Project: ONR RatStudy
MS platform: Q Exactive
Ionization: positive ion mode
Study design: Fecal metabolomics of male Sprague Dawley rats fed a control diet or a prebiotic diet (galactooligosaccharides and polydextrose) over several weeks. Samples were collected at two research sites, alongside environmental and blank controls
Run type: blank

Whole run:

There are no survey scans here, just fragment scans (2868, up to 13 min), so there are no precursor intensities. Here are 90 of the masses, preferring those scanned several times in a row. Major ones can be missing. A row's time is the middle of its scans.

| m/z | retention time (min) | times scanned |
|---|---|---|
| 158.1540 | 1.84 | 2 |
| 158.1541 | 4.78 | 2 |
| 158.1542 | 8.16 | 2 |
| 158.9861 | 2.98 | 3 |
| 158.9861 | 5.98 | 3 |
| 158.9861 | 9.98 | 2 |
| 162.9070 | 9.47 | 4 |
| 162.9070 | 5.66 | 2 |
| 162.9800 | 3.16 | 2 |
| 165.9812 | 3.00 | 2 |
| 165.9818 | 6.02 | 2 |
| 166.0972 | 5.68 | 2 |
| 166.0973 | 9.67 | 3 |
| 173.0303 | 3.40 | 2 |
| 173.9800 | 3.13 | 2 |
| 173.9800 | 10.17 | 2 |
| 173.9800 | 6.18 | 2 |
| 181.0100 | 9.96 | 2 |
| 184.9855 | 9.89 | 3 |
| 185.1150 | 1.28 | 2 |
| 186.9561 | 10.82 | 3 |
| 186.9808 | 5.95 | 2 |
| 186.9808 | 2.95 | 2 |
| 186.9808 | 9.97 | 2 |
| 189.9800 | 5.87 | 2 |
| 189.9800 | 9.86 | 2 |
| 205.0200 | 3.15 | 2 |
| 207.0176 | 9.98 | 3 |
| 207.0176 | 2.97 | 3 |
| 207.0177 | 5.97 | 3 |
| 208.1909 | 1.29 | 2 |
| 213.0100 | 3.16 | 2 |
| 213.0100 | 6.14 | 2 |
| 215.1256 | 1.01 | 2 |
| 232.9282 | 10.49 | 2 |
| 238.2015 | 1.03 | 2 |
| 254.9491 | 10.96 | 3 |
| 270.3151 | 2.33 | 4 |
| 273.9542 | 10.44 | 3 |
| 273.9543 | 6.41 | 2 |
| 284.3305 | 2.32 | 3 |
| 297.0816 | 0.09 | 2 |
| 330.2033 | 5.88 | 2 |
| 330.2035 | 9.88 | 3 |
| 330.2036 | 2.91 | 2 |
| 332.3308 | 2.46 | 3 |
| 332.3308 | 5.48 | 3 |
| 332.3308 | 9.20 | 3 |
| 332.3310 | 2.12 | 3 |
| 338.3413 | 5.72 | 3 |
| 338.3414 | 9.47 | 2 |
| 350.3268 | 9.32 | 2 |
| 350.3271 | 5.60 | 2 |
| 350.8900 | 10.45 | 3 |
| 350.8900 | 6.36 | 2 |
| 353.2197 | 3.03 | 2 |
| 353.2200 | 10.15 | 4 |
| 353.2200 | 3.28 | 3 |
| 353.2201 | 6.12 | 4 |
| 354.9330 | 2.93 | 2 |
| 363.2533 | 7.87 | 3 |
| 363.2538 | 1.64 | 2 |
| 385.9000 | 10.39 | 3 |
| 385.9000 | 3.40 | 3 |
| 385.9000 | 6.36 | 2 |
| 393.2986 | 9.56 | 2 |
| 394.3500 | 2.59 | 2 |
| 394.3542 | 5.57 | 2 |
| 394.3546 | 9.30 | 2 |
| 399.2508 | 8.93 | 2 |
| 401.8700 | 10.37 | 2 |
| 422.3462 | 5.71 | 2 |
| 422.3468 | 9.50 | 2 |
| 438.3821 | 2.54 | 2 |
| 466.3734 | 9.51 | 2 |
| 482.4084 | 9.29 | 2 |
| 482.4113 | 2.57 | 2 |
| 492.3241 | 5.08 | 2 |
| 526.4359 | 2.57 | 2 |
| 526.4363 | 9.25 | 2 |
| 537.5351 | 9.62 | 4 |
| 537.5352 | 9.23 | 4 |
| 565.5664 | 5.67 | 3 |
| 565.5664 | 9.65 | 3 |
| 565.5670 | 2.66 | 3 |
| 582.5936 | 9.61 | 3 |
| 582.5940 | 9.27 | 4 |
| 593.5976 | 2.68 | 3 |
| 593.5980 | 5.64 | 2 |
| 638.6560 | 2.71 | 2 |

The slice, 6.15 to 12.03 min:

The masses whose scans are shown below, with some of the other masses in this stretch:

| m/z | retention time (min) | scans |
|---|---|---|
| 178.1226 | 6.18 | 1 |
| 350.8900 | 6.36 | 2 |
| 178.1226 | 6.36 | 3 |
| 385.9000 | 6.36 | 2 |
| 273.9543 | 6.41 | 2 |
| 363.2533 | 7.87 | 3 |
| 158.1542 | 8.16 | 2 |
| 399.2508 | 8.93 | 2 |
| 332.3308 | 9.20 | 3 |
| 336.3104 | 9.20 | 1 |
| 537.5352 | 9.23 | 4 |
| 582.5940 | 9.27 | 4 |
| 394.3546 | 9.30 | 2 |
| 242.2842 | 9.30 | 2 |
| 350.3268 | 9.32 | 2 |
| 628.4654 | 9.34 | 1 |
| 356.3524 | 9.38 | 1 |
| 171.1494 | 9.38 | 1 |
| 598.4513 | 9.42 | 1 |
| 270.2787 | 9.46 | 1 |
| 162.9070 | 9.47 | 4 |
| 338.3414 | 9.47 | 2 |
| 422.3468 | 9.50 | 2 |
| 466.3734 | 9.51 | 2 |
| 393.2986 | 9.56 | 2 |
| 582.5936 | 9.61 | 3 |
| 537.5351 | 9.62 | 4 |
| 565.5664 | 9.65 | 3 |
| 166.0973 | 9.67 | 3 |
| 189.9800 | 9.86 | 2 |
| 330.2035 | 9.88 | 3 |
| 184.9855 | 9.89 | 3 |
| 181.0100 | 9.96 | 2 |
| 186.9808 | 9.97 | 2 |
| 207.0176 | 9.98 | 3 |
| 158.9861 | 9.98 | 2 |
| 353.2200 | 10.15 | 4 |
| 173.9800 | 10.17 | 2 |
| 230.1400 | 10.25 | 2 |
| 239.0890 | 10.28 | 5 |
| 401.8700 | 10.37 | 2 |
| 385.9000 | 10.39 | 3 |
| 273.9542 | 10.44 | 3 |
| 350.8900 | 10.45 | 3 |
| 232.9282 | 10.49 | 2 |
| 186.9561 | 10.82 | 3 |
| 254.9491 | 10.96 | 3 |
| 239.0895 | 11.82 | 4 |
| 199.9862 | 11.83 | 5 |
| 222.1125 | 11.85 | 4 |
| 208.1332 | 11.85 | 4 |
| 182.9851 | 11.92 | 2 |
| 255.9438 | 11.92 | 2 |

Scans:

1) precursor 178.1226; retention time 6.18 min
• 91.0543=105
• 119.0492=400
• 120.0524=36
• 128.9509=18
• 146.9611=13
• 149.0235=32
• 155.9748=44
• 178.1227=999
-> The ion is C11H16NO+.
Assigned peaks:
- 91.0543 = C7H7+
- 119.0492 = C8H7O+
- 178.1227 = C11H16NO+ (precursor)

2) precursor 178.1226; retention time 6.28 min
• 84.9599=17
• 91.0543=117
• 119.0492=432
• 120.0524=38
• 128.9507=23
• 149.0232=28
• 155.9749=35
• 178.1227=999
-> The ion is C11H16NO+.
Chance of each structure for C11H16NO [M]+:
- trimethyl(phenacyl)azanium, C[N+](C)(C)CC(=O)c1ccccc1 (31%)
- none of these (69%)
Assigned peaks:
- 91.0543 = C7H7+
- 119.0492 = C8H7O+
- 178.1227 = C11H16NO+ (precursor)

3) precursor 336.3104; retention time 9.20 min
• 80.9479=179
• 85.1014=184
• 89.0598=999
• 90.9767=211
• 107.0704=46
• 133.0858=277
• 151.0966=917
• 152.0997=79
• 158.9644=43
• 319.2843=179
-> Triethylene Glycol Monododecyl Ether, CCCCCCCCCCCCOCCOCCOCCO or a close isomer (C18H38O4, [M+NH4]+). Class: Organooxygen compounds.
Chance of each structure for C18H38O4 [M+NH4]+:
- Triethylene Glycol Monododecyl Ether, CCCCCCCCCCCCOCCOCCOCCO (35%)
- 2-[2-[2-(10-methylundecoxy)ethoxy]ethoxy]ethanol, CC(C)CCCCCCCCCOCCOCCOCCO (6%)
- 2-[2-[2-(3-methylundecoxy)ethoxy]ethoxy]ethanol, CCCCCCCCC(C)CCOCCOCCOCCO (5%)
- 2-[2-[2-(9-methylundecoxy)ethoxy]ethoxy]ethanol, CCC(C)CCCCCCCCOCCOCCOCCO (4%)
- 2-[2-[2-(5-methylundecoxy)ethoxy]ethoxy]ethanol, CCCCCCC(C)CCCCOCCOCCOCCO (3%)
- none of these (47%)
Assigned peaks:
- 85.1014 = C6H13+
- 107.0704 = C4H11O3+
- 151.0966 = C6H15O4+
- 319.2843 = C18H39O4+

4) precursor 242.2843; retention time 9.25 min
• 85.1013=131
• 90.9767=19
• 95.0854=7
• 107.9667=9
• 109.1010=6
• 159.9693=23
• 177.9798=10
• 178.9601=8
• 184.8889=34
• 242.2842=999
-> The ion is C16H36N+. Class: Organonitrogen compounds.
Assigned peaks:
- 85.1013 = C6H13+
- 242.2842 = C16H36N+ (precursor)

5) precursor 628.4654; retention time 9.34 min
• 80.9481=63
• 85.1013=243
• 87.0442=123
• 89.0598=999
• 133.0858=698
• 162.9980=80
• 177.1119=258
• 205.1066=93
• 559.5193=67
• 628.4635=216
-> C31H66NO11+; most likely C31H62O11 as [M+NH4]+. No structure assigned. Class: Carboxylic acids and derivatives.
Chance of each structure for C31H62O11 [M+NH4]+:
- CCCCCCCCCCCCOCCOCCOCCOCCOCCOCCOCCOCCOCCC(=O)O (8%)
- CCCCCCCCCCCCOCCOCCOCCOCCOCCOCCOCCOCCOCCOC=O (in silico) (4%)
- none of these (88%)
Assigned peaks:
- 85.1013 = C6H13+
- 87.0442 = C4H7O2+
- 89.0598 = C4H9O2+
- 133.0858 = C6H13O3+
- 177.1119 = C8H17O4+
- 205.1066 = C9H17O5+
- 628.4635 = C31H66NO11+ (precursor)

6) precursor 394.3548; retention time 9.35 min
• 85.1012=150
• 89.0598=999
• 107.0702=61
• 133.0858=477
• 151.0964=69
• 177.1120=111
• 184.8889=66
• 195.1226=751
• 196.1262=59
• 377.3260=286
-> C21H48NO5+; most likely C21H44O5 as [M+NH4]+. No structure assigned. Class: Organooxygen compounds.
Assigned peaks:
- 85.1012 = C6H13+
- 107.0702 = C4H11O3+
- 151.0964 = C6H15O4+
- 195.1226 = C8H19O5+
- 377.3260 = C21H45O5+

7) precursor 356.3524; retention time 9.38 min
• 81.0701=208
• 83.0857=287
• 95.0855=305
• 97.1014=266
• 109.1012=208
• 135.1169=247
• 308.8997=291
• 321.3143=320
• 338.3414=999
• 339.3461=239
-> C22H46NO2+; most likely C22H45NO2 as [M+H]+. No structure assigned. Class: Fatty Acyls.
Assigned peaks:
- 81.0701 = C6H9+
- 83.0857 = C6H11+
- 95.0855 = C7H11+
- 97.1014 = C7H13+
- 109.1012 = C8H13+
- 135.1169 = C10H15+
- 321.3143 = C22H41O+
- 338.3414 = C22H44NO+

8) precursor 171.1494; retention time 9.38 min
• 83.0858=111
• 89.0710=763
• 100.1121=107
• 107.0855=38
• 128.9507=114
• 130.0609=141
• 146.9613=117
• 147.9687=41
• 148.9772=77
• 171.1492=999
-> C9H19N2O+; most likely C9H18N2O as [M+H]+. No structure assigned.
Assigned peaks:
- 83.0858 = C6H11+
- 89.0710 = C3H9N2O+
- 100.1121 = C6H14N+
- 107.0855 = C8H11+
- 171.1492 = C9H19N2O+ (precursor)

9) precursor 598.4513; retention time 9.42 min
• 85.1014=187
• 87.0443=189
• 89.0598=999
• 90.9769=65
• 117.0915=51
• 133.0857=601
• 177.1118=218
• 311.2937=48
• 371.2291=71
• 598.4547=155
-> C30H64NO10+; most likely C30H60O10 as [M+NH4]+. No structure assigned. Class: Carboxylic acids and derivatives.
Chance of each structure for C30H60O10 [M+NH4]+:
- CCCCCCCCCCCCCC(=O)OCCOCCOCCOCCOCCOCCOCCOCCO (22%)
- none of these (78%)
Assigned peaks:
- 85.1014 = C6H13+
- 87.0443 = C4H7O2+
- 89.0598 = C4H9O2+
- 117.0915 = C6H13O2+
- 133.0857 = C6H13O3+
- 177.1118 = C8H17O4+
- 311.2937 = C20H39O2+
- 371.2291 = C16H35O9+
- 598.4547 = C30H64NO10+ (precursor)

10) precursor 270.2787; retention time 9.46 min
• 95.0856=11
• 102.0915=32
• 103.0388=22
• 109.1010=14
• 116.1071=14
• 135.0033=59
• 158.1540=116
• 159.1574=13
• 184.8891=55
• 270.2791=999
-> C17H36NO+; most likely C17H35NO as [M+H]+. No structure assigned.
Assigned peaks:
- 95.0856 = C7H11+
- 102.0915 = C5H12NO+
- 109.1010 = C8H13+
- 116.1071 = C6H14NO+
- 158.1540 = C9H20NO+
- 270.2791 = C17H36NO+ (precursor)

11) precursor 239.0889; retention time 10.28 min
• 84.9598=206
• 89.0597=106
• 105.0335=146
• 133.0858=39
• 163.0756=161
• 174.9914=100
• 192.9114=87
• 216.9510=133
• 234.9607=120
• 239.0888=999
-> Probably not a sample metabolite as such: calcium adduct ion, CaC10H19N2S+.

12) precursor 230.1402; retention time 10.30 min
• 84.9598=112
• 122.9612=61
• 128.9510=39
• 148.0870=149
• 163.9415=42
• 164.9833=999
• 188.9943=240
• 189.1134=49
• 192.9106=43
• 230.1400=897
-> The ion is C12H16N5+. This scan alone may not settle the call. Much of the strong signal is not assigned to this ion.

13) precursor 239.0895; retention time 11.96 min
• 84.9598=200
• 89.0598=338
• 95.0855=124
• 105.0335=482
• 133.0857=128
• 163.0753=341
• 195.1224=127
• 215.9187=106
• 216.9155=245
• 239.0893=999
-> Tentatively Lactone G (AA-DEG), O=C1CCCCC(=O)OCCOCCO1 (C10H16O5, [M+Na]+). Another ion of the same compound would help confirm this.
Assigned peaks:
- 89.0598 = C4H9O2+
- 95.0855 = C7H11+
- 105.0335 = C7H5O+
- 133.0857 = C6H13O3+
- 163.0753 = C10H11O2+
- 239.0893 = C10H16NaO5+ (precursor)

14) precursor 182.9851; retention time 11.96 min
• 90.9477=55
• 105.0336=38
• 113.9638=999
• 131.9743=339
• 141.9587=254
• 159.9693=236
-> Reads as inorganic or metal-containing ion.

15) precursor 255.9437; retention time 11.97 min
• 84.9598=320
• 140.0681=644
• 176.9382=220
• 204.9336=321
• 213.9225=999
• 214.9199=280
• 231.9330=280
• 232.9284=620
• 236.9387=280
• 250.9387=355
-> Reads as inorganic or metal-containing ion.

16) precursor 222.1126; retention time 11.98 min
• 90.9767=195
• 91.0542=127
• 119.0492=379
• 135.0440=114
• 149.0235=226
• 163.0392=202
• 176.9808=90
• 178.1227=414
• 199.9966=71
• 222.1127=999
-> Ion formula probably C12H16NO3+.
Assigned peaks:
- 91.0542 = C7H7+
- 119.0492 = C8H7O+
- 135.0440 = C8H7O2+
- 149.0235 = C8H5O3+
- 163.0392 = C9H7O3+
- 178.1227 = C11H16NO+
- 222.1127 = C12H16NO3+ (precursor)

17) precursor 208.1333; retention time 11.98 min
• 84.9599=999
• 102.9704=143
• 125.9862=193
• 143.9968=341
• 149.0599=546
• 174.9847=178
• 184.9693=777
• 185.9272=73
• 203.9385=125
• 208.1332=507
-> Ion formula probably C12H18NO2+. This spectrum alone may not be enough to confirm it. Much of the strong signal is not assigned to this ion.

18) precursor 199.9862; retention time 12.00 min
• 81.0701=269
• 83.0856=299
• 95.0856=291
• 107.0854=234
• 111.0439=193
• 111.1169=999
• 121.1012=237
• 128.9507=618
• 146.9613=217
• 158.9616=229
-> Reads as inorganic or metal-containing ion. This scan alone may not settle the call.

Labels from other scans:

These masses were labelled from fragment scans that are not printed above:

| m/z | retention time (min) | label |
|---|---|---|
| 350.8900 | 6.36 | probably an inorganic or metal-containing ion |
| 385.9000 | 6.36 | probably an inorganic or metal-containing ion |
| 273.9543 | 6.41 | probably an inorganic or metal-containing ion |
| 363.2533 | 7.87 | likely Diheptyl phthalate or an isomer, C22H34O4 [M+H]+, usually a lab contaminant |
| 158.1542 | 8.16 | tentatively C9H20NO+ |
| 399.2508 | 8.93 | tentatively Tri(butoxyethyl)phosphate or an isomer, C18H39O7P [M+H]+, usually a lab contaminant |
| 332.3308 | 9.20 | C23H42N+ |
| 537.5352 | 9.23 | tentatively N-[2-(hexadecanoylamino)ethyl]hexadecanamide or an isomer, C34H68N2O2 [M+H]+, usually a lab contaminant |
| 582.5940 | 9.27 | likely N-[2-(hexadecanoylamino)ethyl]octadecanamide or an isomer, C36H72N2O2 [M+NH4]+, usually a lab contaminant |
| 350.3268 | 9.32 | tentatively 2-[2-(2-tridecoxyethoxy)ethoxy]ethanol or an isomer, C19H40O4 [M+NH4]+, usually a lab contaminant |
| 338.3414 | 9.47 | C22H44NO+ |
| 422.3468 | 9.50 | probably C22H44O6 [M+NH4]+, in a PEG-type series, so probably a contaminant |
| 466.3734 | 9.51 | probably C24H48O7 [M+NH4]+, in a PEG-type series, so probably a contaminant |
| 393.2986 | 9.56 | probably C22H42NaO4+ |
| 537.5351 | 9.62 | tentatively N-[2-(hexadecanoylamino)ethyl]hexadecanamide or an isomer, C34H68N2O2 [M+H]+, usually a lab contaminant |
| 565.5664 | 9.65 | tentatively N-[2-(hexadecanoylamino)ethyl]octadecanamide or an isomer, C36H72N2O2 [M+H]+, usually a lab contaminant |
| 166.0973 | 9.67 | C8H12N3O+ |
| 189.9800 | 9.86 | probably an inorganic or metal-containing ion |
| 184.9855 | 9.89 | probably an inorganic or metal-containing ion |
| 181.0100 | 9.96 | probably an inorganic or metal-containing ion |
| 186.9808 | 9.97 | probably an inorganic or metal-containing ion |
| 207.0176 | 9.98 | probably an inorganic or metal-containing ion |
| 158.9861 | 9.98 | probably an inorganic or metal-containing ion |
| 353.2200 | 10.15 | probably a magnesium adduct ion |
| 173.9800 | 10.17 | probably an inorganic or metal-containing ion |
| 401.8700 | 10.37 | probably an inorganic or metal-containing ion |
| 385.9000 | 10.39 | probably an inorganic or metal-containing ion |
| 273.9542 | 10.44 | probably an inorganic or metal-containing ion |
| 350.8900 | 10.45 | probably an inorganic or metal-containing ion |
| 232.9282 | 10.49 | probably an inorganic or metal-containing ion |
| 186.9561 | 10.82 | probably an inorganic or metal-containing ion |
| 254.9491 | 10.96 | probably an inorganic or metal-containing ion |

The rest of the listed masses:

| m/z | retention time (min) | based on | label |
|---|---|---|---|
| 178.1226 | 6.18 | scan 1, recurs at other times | C11H16NO+ (perhaps background, or a peak's tail) |
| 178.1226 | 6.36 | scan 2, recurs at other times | C11H16NO+ (perhaps background, or a peak's tail) |
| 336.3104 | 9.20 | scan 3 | Triethylene Glycol Monododecyl Ether or an isomer, C18H38O4 [M+NH4]+, usually a lab contaminant |
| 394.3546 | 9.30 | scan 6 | probably C21H44O5 [M+NH4]+ |
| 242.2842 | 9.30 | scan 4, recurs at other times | C16H36N+ (perhaps background, or a peak's tail) |
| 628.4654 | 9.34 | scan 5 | probably C31H62O11 [M+NH4]+ |
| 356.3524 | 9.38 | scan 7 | probably C22H45NO2 [M+H]+ |
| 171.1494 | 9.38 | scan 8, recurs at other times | probably C9H18N2O [M+H]+ (perhaps background, or a peak's tail) |
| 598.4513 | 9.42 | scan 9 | probably C30H60O10 [M+NH4]+, in a PEG-type series, so probably a contaminant |
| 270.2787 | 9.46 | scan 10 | probably C17H35NO [M+H]+ |
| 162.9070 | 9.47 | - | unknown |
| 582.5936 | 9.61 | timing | probably [M+NH4]+ of the molecule that gives 565.5664 (tentatively N-[2-(hexadecanoylamino)ethyl]octadecanamide or an isomer), usually a lab contaminant |
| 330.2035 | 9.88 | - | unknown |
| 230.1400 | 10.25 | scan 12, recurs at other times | probably C12H16N5+ (the spectrum may be mixed) (perhaps background, or a peak's tail) |
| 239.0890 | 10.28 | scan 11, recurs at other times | probably a calcium adduct ion (perhaps background, or a peak's tail) |
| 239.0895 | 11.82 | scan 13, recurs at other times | tentatively Lactone G (AA-DEG), C10H16O5 [M+Na]+, usually a lab contaminant (perhaps background, or a peak's tail) |
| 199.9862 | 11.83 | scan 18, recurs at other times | probably an inorganic or metal-containing ion (perhaps background, or a peak's tail) |
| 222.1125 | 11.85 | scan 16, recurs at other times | tentatively C12H16NO3+ (perhaps background, or a peak's tail) |
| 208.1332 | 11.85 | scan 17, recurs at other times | tentatively C12H18NO2+ (the spectrum may be mixed) (perhaps background, or a peak's tail) |
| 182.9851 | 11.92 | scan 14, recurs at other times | probably an inorganic or metal-containing ion (perhaps background, or a peak's tail) |
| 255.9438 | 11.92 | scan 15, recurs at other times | probably an inorganic or metal-containing ion (perhaps background, or a peak's tail) |

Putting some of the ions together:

- At 9.65 min, 2 masses probably come from one molecule, tentatively N-[2-(hexadecanoylamino)ethyl]octadecanamide or an isomer (C36H72N2O2), usually a lab contaminant: 565.5664 [M+H]+ and 582.5936 [M+NH4]+.